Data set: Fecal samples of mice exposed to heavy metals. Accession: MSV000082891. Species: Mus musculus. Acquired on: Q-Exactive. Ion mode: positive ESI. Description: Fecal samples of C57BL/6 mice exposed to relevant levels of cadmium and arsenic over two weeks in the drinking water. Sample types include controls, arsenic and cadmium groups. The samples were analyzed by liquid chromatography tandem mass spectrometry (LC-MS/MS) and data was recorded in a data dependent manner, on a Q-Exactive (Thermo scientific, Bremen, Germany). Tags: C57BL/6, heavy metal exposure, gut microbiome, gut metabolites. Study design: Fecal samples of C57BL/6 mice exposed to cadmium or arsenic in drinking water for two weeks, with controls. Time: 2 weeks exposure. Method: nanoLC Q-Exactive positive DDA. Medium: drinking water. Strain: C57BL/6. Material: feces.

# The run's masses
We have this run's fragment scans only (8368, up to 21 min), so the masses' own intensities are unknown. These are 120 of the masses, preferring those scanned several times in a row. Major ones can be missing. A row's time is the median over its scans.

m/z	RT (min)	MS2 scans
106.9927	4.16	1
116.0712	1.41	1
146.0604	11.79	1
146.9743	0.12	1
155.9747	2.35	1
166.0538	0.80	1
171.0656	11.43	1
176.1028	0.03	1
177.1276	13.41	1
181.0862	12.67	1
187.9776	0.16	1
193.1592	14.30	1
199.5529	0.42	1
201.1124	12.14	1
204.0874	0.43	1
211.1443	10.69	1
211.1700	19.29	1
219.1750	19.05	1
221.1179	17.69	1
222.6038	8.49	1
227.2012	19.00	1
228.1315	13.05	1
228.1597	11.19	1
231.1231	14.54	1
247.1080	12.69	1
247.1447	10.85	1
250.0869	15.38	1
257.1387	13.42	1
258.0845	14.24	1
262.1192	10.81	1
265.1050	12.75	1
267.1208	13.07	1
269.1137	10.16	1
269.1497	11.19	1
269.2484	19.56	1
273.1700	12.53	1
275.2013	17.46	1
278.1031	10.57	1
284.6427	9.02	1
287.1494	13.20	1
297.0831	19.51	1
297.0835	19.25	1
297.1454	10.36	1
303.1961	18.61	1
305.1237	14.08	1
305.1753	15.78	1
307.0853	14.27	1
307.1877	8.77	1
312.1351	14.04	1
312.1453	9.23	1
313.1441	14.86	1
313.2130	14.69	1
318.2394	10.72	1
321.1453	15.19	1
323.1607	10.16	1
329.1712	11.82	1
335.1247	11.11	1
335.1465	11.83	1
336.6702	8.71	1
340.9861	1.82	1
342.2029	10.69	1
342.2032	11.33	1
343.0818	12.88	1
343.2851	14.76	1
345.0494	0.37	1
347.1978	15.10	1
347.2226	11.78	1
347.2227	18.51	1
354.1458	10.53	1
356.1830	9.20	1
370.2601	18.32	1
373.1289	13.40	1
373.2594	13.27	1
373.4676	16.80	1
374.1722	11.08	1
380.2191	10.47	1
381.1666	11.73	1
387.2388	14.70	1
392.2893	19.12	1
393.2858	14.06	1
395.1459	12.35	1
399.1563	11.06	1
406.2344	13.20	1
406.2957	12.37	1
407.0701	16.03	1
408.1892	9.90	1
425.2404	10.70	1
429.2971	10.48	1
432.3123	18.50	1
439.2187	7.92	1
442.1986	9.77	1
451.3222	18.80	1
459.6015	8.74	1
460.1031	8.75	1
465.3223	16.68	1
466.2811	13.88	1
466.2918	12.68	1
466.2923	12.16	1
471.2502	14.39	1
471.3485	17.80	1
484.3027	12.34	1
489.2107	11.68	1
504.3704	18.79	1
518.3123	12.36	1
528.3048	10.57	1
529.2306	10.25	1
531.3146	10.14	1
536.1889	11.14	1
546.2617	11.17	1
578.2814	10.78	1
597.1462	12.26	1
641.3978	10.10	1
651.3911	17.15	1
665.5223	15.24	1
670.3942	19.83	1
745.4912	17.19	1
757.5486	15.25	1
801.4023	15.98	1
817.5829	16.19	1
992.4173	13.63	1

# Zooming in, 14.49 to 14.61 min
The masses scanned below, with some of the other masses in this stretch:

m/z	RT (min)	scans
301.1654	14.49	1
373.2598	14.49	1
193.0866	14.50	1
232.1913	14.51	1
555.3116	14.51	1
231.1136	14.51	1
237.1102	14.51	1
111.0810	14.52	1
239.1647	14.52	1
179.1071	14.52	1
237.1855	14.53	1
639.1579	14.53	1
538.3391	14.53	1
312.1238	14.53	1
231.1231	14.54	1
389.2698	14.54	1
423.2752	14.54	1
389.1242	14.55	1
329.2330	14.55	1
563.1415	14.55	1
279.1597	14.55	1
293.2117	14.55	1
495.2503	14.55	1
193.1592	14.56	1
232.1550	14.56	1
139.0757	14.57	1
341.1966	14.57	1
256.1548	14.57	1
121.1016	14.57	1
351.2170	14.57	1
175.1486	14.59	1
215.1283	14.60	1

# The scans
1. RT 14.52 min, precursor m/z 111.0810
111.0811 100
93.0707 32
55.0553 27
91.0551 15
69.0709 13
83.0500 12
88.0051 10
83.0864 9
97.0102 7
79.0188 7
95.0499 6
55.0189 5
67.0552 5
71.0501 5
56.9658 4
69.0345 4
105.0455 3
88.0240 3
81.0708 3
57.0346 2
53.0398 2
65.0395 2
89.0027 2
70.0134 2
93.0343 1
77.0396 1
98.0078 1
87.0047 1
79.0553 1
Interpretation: Composition C7H11O+; not identified further.
Annotated peaks: m/z 111.0811 C7H11O+ (precursor); m/z 95.0499 C6H7O+ (CH4 lost); m/z 93.0707 C7H9+ (H2O lost); m/z 83.0864 C6H11+ (CO lost); m/z 83.0500 C5H7O+ (C2H4 lost); m/z 81.0708 C6H9+ (CH2O lost); m/z 77.0396 C6H5+; m/z 71.0501 C4H7O+ (C3H4 lost); m/z 69.0709 C5H9+ (C2H2O lost); m/z 69.0345 C4H5O+ (C3H6 lost); m/z 67.0552 C5H7+ (C2H4O lost); m/z 65.0395 C5H5+ (C2H6O lost); m/z 57.0346 C3H5O+ (C4H6 lost); m/z 55.0553 C4H7+ (C3H4O lost); m/z 55.0189 C3H3O+ (C4H8 lost); m/z 53.0398 C4H5+ (C3H6O lost)

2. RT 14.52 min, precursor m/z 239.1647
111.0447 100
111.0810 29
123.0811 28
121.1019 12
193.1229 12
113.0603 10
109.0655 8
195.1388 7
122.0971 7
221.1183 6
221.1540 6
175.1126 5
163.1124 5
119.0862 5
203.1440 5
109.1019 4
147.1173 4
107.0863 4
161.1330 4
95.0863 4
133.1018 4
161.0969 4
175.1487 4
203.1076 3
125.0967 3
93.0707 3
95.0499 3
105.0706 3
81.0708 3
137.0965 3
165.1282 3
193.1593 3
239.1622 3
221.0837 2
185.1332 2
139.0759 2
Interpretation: Composition C14H23O3+; not identified further.
Annotated peaks: m/z 221.1540 C14H21O2+ (H2O lost); m/z 203.1440 C14H19O+ (2 H2O lost); m/z 195.1388 C12H19O2+ (C2H4O lost); m/z 193.1229 C12H17O2+ (C2H6O lost); m/z 175.1126 C12H15O+; m/z 163.1124 C11H15O+ (C3H8O2 lost); m/z 161.1330 C12H17+ (C2H6O3 lost); m/z 147.1173 C11H15+ (C3H8O3 lost); m/z 123.0811 C8H11O+; m/z 121.1019 C9H13+; m/z 119.0862 C9H11+; m/z 113.0603 C6H9O2+; m/z 111.0810 C7H11O+; m/z 111.0447 C6H7O2+; m/z 109.1019 C8H13+; m/z 109.0655 C7H9O+; m/z 107.0863 C8H11+

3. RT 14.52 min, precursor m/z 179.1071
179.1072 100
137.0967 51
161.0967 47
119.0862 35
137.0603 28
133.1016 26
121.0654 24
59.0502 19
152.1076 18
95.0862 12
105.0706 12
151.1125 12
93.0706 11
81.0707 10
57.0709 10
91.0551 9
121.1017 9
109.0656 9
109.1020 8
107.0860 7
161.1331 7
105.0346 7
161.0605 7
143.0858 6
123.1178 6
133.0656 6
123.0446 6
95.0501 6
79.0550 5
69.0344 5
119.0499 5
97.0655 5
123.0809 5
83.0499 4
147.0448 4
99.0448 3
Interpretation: Composition C11H15O2+; not identified further.
Annotated peaks: m/z 179.1072 C11H15O2+ (precursor); m/z 161.0967 C11H13O+ (H2O lost); m/z 151.1125 C10H15O+ (CO lost); m/z 143.0858 C11H11+ (2 H2O lost); m/z 137.0967 C9H13O+ (C2H2O lost); m/z 137.0603 C8H9O2+ (C3H6 lost); m/z 133.1016 C10H13+ (CH2O2 lost); m/z 133.0656 C9H9O+ (C2H6O lost); m/z 123.1178 C9H15+ (C2O2 lost); m/z 123.0809 C8H11O+ (C3H4O lost); m/z 123.0446 C7H7O2+ (C4H8 lost); m/z 121.1017 C9H13+ (C2H2O2 lost); m/z 121.0654 C8H9O+ (C3H6O lost); m/z 119.0862 C9H11+ (C2H4O2 lost); m/z 119.0499 C8H7O+ (C3H8O lost); m/z 109.1020 C8H13+ (C3H2O2 lost); m/z 109.0656 C7H9O+ (C4H6O lost); m/z 107.0860 C8H11+ (C3H4O2 lost); m/z 105.0706 C8H9+ (C3H6O2 lost); m/z 105.0346 C7H5O+ (C4H10O lost); m/z 99.0448 C5H7O2+ (C6H8 lost); m/z 97.0655 C6H9O+ (C5H6O lost); m/z 95.0862 C7H11+ (C4H4O2 lost); m/z 95.0501 C6H7O+ (C5H8O lost); m/z 93.0706 C7H9+ (C4H6O2 lost); m/z 91.0551 C7H7+ (C4H8O2 lost); m/z 83.0499 C5H7O+ (C6H8O lost); m/z 81.0707 C6H9+ (C5H6O2 lost); m/z 79.0550 C6H7+; m/z 69.0344 C4H5O+; m/z 59.0502 C3H7O+; m/z 57.0709 C4H9+

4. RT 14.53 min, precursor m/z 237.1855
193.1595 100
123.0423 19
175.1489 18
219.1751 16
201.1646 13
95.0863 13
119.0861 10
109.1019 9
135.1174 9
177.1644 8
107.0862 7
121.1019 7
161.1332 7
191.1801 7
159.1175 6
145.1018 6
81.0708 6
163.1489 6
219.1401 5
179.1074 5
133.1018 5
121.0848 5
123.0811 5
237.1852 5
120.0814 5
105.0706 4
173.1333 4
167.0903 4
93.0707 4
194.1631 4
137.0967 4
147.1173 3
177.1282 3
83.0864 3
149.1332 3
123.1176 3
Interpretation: Composition C15H25O2+; not identified further.
Annotated peaks: m/z 237.1852 C15H25O2+ (precursor); m/z 219.1751 C15H23O+ (H2O lost); m/z 201.1646 C15H21+ (2 H2O lost); m/z 193.1595 C13H21O+ (C2H4O lost); m/z 191.1801 C14H23+ (CH2O2 lost); m/z 179.1074 C11H15O2+ (C4H10 lost); m/z 177.1644 C13H21+ (C2H4O2 lost); m/z 175.1489 C13H19+ (C2H6O2 lost); m/z 173.1333 C13H17+; m/z 163.1489 C12H19+ (C3H6O2 lost); m/z 161.1332 C12H17+ (C3H8O2 lost); m/z 159.1175 C12H15+; m/z 135.1174 C10H15+; m/z 133.1018 C10H13+; m/z 123.0811 C8H11O+; m/z 121.1019 C9H13+; m/z 119.0861 C9H11+; m/z 109.1019 C8H13+; m/z 107.0862 C8H11+; m/z 105.0706 C8H9+; m/z 95.0863 C7H11+; m/z 81.0708 C6H9+

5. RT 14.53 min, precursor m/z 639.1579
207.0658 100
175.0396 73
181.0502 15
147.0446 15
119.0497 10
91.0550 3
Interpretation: Composition C28H31O17+; not identified further. Likely class: Organooxygen compounds.
Annotated peaks: m/z 207.0658 C11H11O4+; m/z 181.0502 C9H9O4+; m/z 175.0396 C10H7O3+; m/z 147.0446 C9H7O2+; m/z 119.0497 C8H7O+

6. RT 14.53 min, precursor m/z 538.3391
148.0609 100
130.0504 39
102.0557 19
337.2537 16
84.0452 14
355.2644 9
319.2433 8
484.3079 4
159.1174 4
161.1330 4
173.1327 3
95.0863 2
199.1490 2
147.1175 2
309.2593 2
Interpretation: Ion C29H48NO8+, likely [M+H]+ of C29H47NO8; structure open. Likely class: Steroids and steroid derivatives.
Annotated peaks: m/z 484.3079 C29H42NO5+ (3 H2O lost); m/z 355.2644 C24H35O2+; m/z 159.1174 C12H15+; m/z 148.0609 C5H10NO4+; m/z 130.0504 C5H8NO3+; m/z 102.0557 C4H8NO2+; m/z 84.0452 C4H6NO+

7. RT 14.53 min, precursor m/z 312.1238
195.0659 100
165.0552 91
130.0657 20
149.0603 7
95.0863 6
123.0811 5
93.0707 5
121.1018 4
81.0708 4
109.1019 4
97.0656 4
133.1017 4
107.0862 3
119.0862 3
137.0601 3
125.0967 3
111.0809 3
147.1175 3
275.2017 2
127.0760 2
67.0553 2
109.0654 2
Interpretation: Composition C18H18NO4+; not identified further.
Annotated peaks: m/z 195.0659 C10H11O4+; m/z 165.0552 C9H9O3+; m/z 149.0603 C9H9O2+; m/z 130.0657 C9H8N+; m/z 123.0811 C8H11O+; m/z 121.1018 C9H13+; m/z 109.1019 C8H13+; m/z 95.0863 C7H11+; m/z 93.0707 C7H9+; m/z 81.0708 C6H9+

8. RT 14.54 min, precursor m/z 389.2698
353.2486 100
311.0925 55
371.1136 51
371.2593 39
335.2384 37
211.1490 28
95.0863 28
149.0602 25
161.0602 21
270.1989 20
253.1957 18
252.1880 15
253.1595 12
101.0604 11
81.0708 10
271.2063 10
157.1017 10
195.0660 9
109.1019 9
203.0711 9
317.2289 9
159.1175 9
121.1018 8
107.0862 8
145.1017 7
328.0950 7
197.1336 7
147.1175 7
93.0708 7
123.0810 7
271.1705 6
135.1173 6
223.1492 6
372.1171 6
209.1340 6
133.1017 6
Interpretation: Composition C24H37O4+; not identified further. Likely class: Steroids and steroid derivatives.
Annotated peaks: m/z 371.2593 C24H35O3+ (H2O lost); m/z 353.2486 C24H33O2+ (2 H2O lost); m/z 335.2384 C24H31O+ (3 H2O lost); m/z 317.2289 C24H29+; m/z 271.2063 C19H27O+; m/z 271.1705 C18H23O2+; m/z 270.1989 C19H26O+•; m/z 253.1957 C19H25+; m/z 252.1880 C19H24+•; m/z 211.1490 C16H19+; m/z 209.1340 C16H17+; m/z 203.0711 C12H11O3+; m/z 197.1336 C15H17+; m/z 195.0660 C10H11O4+; m/z 161.0602 C10H9O2+; m/z 159.1175 C12H15+; m/z 157.1017 C12H13+; m/z 149.0602 C9H9O2+; m/z 147.1175 C11H15+; m/z 145.1017 C11H13+; m/z 135.1173 C10H15+; m/z 133.1017 C10H13+; m/z 123.0810 C8H11O+; m/z 121.1018 C9H13+; m/z 109.1019 C8H13+; m/z 107.0862 C8H11+; m/z 101.0604 C5H9O2+; m/z 95.0863 C7H11+; m/z 93.0708 C7H9+; m/z 81.0708 C6H9+

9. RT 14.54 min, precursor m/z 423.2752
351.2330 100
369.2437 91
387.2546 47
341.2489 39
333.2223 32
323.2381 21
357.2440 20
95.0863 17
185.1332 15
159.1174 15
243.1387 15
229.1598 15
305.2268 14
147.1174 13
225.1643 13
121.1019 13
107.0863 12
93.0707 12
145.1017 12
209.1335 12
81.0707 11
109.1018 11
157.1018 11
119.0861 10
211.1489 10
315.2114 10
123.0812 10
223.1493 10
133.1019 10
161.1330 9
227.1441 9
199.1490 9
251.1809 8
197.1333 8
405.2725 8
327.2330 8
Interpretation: Level 3: related to the [M+H]+ ion of 3a-7,12-diketo-cholanic-acid, CC(CCC(=O)O)C1CCC2C3C(=O)CC4CC(O)CCC4(C)C3CC(=O)C12C, with +H2O (+18.0106 Da). That gives C24H39O6+. Treat the relationship as a lead only.
Annotated peaks: m/z 387.2546 C24H35O4+ (2 H2O lost); m/z 369.2437 C24H33O3+ (3 H2O lost); m/z 351.2330 C24H31O2+; m/z 341.2489 C23H33O2+; m/z 333.2223 C24H29O+; m/z 323.2381 C23H31O+; m/z 305.2268 C23H29+; m/z 229.1598 C16H21O+; m/z 227.1441 C16H19O+; m/z 223.1493 C17H19+; m/z 211.1489 C16H19+; m/z 209.1335 C16H17+; m/z 199.1490 C15H19+; m/z 197.1333 C15H17+; m/z 185.1332 C14H17+; m/z 161.1330 C12H17+; m/z 159.1174 C12H15+; m/z 157.1018 C12H13+; m/z 147.1174 C11H15+; m/z 145.1017 C11H13+; m/z 133.1019 C10H13+; m/z 123.0812 C8H11O+; m/z 121.1019 C9H13+; m/z 119.0861 C9H11+; m/z 109.1018 C8H13+; m/z 107.0863 C8H11+; m/z 95.0863 C7H11+; m/z 93.0707 C7H9+

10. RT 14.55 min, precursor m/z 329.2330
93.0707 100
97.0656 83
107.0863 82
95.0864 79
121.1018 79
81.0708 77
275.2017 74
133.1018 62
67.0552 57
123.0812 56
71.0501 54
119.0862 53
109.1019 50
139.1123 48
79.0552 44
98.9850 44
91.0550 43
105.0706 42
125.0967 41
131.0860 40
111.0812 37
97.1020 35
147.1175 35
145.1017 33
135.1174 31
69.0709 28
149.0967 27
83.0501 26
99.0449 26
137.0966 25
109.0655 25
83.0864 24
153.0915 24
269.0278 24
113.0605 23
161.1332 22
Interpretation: Composition C18H33O5+; not identified further.
Annotated peaks: m/z 275.2017 C18H27O2+ (3 H2O lost); m/z 161.1332 C12H17+; m/z 153.0915 C9H13O2+; m/z 149.0967 C10H13O+; m/z 147.1175 C11H15+; m/z 145.1017 C11H13+; m/z 139.1123 C9H15O+; m/z 137.0966 C9H13O+; m/z 135.1174 C10H15+; m/z 133.1018 C10H13+; m/z 131.0860 C10H11+; m/z 125.0967 C8H13O+; m/z 123.0812 C8H11O+; m/z 121.1018 C9H13+; m/z 119.0862 C9H11+; m/z 113.0605 C6H9O2+; m/z 111.0812 C7H11O+; m/z 109.1019 C8H13+; m/z 109.0655 C7H9O+; m/z 107.0863 C8H11+; m/z 105.0706 C8H9+; m/z 99.0449 C5H7O2+; m/z 97.1020 C7H13+; m/z 97.0656 C6H9O+; m/z 95.0864 C7H11+; m/z 93.0707 C7H9+; m/z 91.0550 C7H7+; m/z 83.0864 C6H11+; m/z 83.0501 C5H7O+; m/z 81.0708 C6H9+; m/z 79.0552 C6H7+; m/z 71.0501 C4H7O+; m/z 69.0709 C5H9+; m/z 67.0552 C5H7+

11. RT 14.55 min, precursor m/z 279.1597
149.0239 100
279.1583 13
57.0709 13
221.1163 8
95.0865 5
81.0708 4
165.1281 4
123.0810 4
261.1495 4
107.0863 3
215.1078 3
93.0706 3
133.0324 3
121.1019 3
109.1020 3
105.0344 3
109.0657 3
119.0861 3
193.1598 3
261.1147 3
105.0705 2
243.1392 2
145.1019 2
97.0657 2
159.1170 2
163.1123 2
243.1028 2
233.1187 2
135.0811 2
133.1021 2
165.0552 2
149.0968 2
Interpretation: Ion C16H23O4+, likely [M+H]+ of C16H22O4; structure open. Likely class: Benzene and substituted derivatives.
Annotated peaks: m/z 279.1583 C16H23O4+ (precursor); m/z 165.1281 C11H17O+; m/z 149.0239 C8H5O3+; m/z 95.0865 C7H11+; m/z 81.0708 C6H9+; m/z 57.0709 C4H9+

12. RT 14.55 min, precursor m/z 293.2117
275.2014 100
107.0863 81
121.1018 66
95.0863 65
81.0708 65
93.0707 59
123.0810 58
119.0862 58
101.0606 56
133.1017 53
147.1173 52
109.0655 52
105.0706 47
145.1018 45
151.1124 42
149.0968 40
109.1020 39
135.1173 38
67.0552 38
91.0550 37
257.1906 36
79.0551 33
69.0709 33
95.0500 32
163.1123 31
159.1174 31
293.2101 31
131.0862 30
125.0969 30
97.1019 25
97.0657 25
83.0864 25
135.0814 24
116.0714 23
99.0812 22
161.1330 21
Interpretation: Composition C18H29O3+; not identified further. Likely class: Fatty Acyls.
Annotated peaks: m/z 293.2101 C18H29O3+ (precursor); m/z 275.2014 C18H27O2+ (H2O lost); m/z 257.1906 C18H25O+ (2 H2O lost); m/z 163.1123 C11H15O+; m/z 161.1330 C12H17+; m/z 159.1174 C12H15+; m/z 151.1124 C10H15O+; m/z 149.0968 C10H13O+; m/z 147.1173 C11H15+; m/z 145.1018 C11H13+; m/z 135.1173 C10H15+; m/z 135.0814 C9H11O+; m/z 133.1017 C10H13+; m/z 131.0862 C10H11+; m/z 125.0969 C8H13O+; m/z 123.0810 C8H11O+; m/z 121.1018 C9H13+; m/z 119.0862 C9H11+; m/z 109.1020 C8H13+; m/z 109.0655 C7H9O+; m/z 107.0863 C8H11+; m/z 105.0706 C8H9+; m/z 101.0606 C5H9O2+; m/z 99.0812 C6H11O+; m/z 97.1019 C7H13+; m/z 97.0657 C6H9O+; m/z 95.0863 C7H11+; m/z 95.0500 C6H7O+; m/z 93.0707 C7H9+; m/z 91.0550 C7H7+; m/z 83.0864 C6H11+; m/z 81.0708 C6H9+; m/z 79.0551 C6H7+; m/z 69.0709 C5H9+; m/z 67.0552 C5H7+

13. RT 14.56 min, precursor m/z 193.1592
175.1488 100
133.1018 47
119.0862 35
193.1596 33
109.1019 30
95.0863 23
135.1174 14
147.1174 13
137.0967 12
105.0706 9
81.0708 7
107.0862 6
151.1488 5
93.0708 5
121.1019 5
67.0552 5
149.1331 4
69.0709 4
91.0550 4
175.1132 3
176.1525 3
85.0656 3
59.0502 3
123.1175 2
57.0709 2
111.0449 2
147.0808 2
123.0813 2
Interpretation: Composition C13H21O+; not identified further.
Annotated peaks: m/z 193.1596 C13H21O+ (precursor); m/z 175.1488 C13H19+ (H2O lost); m/z 151.1488 C11H19+ (C2H2O lost); m/z 149.1331 C11H17+ (C2H4O lost); m/z 147.1174 C11H15+ (C2H6O lost); m/z 137.0967 C9H13O+ (C4H8 lost); m/z 135.1174 C10H15+ (C3H6O lost); m/z 133.1018 C10H13+ (C3H8O lost); m/z 121.1019 C9H13+ (C4H8O lost); m/z 119.0862 C9H11+ (C4H10O lost); m/z 109.1019 C8H13+ (C5H8O lost); m/z 107.0862 C8H11+ (C5H10O lost); m/z 105.0706 C8H9+ (C5H12O lost); m/z 95.0863 C7H11+ (C6H10O lost); m/z 93.0708 C7H9+; m/z 81.0708 C6H9+; m/z 69.0709 C5H9+; m/z 67.0552 C5H7+

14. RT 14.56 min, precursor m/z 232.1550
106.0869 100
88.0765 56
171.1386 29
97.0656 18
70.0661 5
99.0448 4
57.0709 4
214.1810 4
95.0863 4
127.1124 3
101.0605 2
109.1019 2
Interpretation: Composition C11H22NO4+; not identified further.
Annotated peaks: m/z 171.1386 C10H19O2+ (CH3NO2 lost); m/z 99.0448 C5H7O2+; m/z 97.0656 C6H9O+

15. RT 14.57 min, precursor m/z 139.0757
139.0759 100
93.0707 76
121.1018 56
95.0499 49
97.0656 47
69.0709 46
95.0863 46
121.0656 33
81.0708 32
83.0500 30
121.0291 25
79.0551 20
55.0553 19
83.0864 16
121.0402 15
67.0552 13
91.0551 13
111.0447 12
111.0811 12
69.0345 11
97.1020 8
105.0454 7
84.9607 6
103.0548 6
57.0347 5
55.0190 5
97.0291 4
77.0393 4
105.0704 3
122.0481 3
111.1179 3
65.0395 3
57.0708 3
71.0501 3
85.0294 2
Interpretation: Ion C8H11O2+, likely [M+H]+ of C8H10O2; structure open.
Annotated peaks: m/z 139.0759 C8H11O2+ (precursor); m/z 121.0656 C8H9O+ (H2O lost); m/z 111.0811 C7H11O+ (CO lost); m/z 111.0447 C6H7O2+ (C2H4 lost); m/z 103.0548 C8H7+ (2 H2O lost); m/z 97.0656 C6H9O+ (C2H2O lost); m/z 97.0291 C5H5O2+ (C3H6 lost); m/z 95.0863 C7H11+ (CO2 lost); m/z 95.0499 C6H7O+ (C2H4O lost); m/z 93.0707 C7H9+ (CH2O2 lost); m/z 91.0551 C7H7+ (CH4O2 lost); m/z 83.0864 C6H11+ (C2O2 lost); m/z 83.0500 C5H7O+ (C3H4O lost); m/z 81.0708 C6H9+ (C2H2O2 lost); m/z 79.0551 C6H7+ (C2H4O2 lost); m/z 77.0393 C6H5+ (C2H6O2 lost); m/z 69.0709 C5H9+ (C3H2O2 lost); m/z 69.0345 C4H5O+ (C4H6O lost); m/z 67.0552 C5H7+ (C3H4O2 lost); m/z 57.0347 C3H5O+ (C5H6O lost); m/z 55.0553 C4H7+ (C4H4O2 lost); m/z 55.0190 C3H3O+ (C5H8O lost)

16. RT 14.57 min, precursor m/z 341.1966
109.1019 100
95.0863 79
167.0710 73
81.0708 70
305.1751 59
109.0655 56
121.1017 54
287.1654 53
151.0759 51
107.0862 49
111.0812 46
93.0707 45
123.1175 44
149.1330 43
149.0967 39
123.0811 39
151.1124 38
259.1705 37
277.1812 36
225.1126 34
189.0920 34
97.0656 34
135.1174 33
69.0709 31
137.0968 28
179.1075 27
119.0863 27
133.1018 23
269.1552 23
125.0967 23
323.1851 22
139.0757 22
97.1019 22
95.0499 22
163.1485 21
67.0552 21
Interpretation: Composition C18H29O6+; not identified further.
Annotated peaks: m/z 305.1751 C18H25O4+ (2 H2O lost); m/z 287.1654 C18H23O3+ (3 H2O lost); m/z 277.1812 C17H25O3+ (CH2O2 + H2O lost); m/z 269.1552 C18H21O2+; m/z 259.1705 C17H23O2+; m/z 225.1126 C12H17O4+; m/z 179.1075 C11H15O2+; m/z 167.0710 C9H11O3+; m/z 163.1485 C12H19+; m/z 151.1124 C10H15O+; m/z 151.0759 C9H11O2+; m/z 149.1330 C11H17+; m/z 149.0967 C10H13O+; m/z 139.0757 C8H11O2+; m/z 137.0968 C9H13O+; m/z 135.1174 C10H15+; m/z 133.1018 C10H13+; m/z 125.0967 C8H13O+; m/z 123.1175 C9H15+; m/z 123.0811 C8H11O+; m/z 121.1017 C9H13+; m/z 119.0863 C9H11+; m/z 111.0812 C7H11O+; m/z 109.1019 C8H13+; m/z 109.0655 C7H9O+; m/z 107.0862 C8H11+; m/z 97.1019 C7H13+; m/z 97.0656 C6H9O+; m/z 95.0863 C7H11+; m/z 95.0499 C6H7O+; m/z 93.0707 C7H9+; m/z 81.0708 C6H9+; m/z 69.0709 C5H9+; m/z 67.0552 C5H7+

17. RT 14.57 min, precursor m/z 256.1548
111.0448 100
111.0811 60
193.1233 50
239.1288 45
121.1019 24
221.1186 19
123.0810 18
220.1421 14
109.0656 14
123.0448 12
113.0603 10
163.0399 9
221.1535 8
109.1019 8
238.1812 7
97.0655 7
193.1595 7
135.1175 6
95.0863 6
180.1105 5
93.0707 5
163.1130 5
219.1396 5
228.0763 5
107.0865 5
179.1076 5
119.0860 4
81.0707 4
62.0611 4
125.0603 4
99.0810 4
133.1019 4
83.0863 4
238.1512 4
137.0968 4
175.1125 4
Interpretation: Ion C13H22NO4+, likely [M+NH4]+ of C13H18O4; structure open.
Annotated peaks: m/z 239.1288 C13H19O4+ (NH3 lost); m/z 221.1186 C13H17O3+ (H2O + NH3 lost); m/z 193.1233 C12H17O2+ (CH5NO2 lost); m/z 179.1076 C11H15O2+ (C2H7NO2 lost); m/z 163.1130 C11H15O+ (C2H7NO3 lost); m/z 135.1175 C10H15+; m/z 123.0810 C8H11O+; m/z 123.0448 C7H7O2+; m/z 121.1019 C9H13+; m/z 119.0860 C9H11+; m/z 113.0603 C6H9O2+; m/z 111.0811 C7H11O+; m/z 111.0448 C6H7O2+; m/z 109.1019 C8H13+; m/z 109.0656 C7H9O+; m/z 107.0865 C8H11+; m/z 97.0655 C6H9O+; m/z 95.0863 C7H11+; m/z 93.0707 C7H9+; m/z 81.0707 C6H9+

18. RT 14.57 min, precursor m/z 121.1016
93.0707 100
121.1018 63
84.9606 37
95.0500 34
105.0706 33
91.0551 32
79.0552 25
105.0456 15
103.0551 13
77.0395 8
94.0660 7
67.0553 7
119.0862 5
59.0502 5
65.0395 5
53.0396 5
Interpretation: Composition C9H13+; not identified further.
Possible structures for C9H14O [M+H-H2O]+ (probability): 2-methylocta-3,5,7-trien-2-ol, C=CC=CC=CC(C)(C)O 13%; nona-3,5,7-trien-2-ol, CC=CC=CC=CC(C)O 9%; 2,6-dimethylhept-5-en-3-yn-2-ol, CC(C)=CC#CC(C)(C)O 4%; something else 74%
Annotated peaks: m/z 121.1018 C9H13+ (precursor); m/z 105.0706 C8H9+ (CH4 lost); m/z 93.0707 C7H9+ (C2H4 lost); m/z 91.0551 C7H7+ (C2H6 lost); m/z 79.0552 C6H7+ (C3H6 lost); m/z 77.0395 C6H5+ (C3H8 lost); m/z 67.0553 C5H7+ (C4H6 lost); m/z 65.0395 C5H5+ (C4H8 lost); m/z 53.0396 C4H5+ (C5H8 lost)

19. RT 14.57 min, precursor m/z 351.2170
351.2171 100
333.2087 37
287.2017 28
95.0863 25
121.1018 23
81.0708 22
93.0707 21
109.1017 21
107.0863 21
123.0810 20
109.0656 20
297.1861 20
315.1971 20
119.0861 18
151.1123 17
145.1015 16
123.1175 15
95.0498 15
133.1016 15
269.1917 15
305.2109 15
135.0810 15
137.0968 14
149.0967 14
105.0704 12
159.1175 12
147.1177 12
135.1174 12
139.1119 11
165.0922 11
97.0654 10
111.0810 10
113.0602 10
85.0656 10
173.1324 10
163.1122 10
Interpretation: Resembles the [M+H-2H2O]+ spectrum of FA 18:2;O3 (m/z 293.2111); the precursor differs by +C2H2O2. Ion formula C20H31O5+. Treat the relationship as a lead only.
Annotated peaks: m/z 351.2171 C20H31O5+ (precursor); m/z 333.2087 C20H29O4+ (H2O lost); m/z 315.1971 C20H27O3+ (2 H2O lost); m/z 297.1861 C20H25O2+ (3 H2O lost); m/z 287.2017 C19H27O2+ (CH2O2 + H2O lost); m/z 165.0922 C10H13O2+; m/z 163.1122 C11H15O+; m/z 159.1175 C12H15+; m/z 151.1123 C10H15O+; m/z 149.0967 C10H13O+; m/z 147.1177 C11H15+; m/z 145.1015 C11H13+; m/z 137.0968 C9H13O+; m/z 135.1174 C10H15+; m/z 135.0810 C9H11O+; m/z 133.1016 C10H13+; m/z 123.1175 C9H15+; m/z 123.0810 C8H11O+; m/z 121.1018 C9H13+; m/z 119.0861 C9H11+; m/z 113.0602 C6H9O2+; m/z 109.1017 C8H13+; m/z 109.0656 C7H9O+; m/z 107.0863 C8H11+; m/z 105.0704 C8H9+; m/z 97.0654 C6H9O+; m/z 95.0863 C7H11+; m/z 95.0498 C6H7O+; m/z 93.0707 C7H9+; m/z 81.0708 C6H9+

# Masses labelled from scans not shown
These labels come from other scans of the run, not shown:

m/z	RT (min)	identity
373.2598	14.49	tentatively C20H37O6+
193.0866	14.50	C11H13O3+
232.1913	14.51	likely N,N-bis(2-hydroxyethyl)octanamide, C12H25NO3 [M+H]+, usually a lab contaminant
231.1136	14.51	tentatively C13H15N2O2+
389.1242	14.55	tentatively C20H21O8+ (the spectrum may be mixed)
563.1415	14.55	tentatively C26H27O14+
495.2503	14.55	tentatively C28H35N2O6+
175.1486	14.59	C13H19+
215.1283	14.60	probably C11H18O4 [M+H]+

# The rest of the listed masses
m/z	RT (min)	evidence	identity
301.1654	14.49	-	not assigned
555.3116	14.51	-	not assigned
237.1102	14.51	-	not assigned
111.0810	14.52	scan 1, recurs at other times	C7H11O+ (perhaps background, or a peak's tail)
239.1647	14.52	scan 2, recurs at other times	C14H23O3+ (perhaps background, or a peak's tail)
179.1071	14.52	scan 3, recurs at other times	C11H15O2+ (perhaps background, or a peak's tail)
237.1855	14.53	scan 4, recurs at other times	C15H25O2+ (perhaps background, or a peak's tail)
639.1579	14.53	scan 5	C28H31O17+
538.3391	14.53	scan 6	probably C29H47NO8 [M+H]+
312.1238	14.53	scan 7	C18H18NO4+
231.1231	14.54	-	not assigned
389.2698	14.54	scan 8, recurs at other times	C24H37O4+ (perhaps background, or a peak's tail)
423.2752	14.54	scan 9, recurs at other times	C24H39O6+ (perhaps background, or a peak's tail)
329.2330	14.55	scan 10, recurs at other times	C18H33O5+ (perhaps background, or a peak's tail)
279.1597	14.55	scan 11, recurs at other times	probably C16H22O4 [M+H]+ (perhaps background, or a peak's tail)
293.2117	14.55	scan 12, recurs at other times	C18H29O3+ (perhaps background, or a peak's tail)
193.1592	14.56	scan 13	C13H21O+
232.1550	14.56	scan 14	C11H22NO4+
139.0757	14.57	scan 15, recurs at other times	probably C8H10O2 [M+H]+ (perhaps background, or a peak's tail)
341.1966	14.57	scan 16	C18H29O6+
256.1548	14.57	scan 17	probably C13H18O4 [M+NH4]+
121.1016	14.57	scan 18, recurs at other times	C9H13+ (perhaps background, or a peak's tail)
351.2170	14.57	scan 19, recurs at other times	C20H31O5+ (perhaps background, or a peak's tail)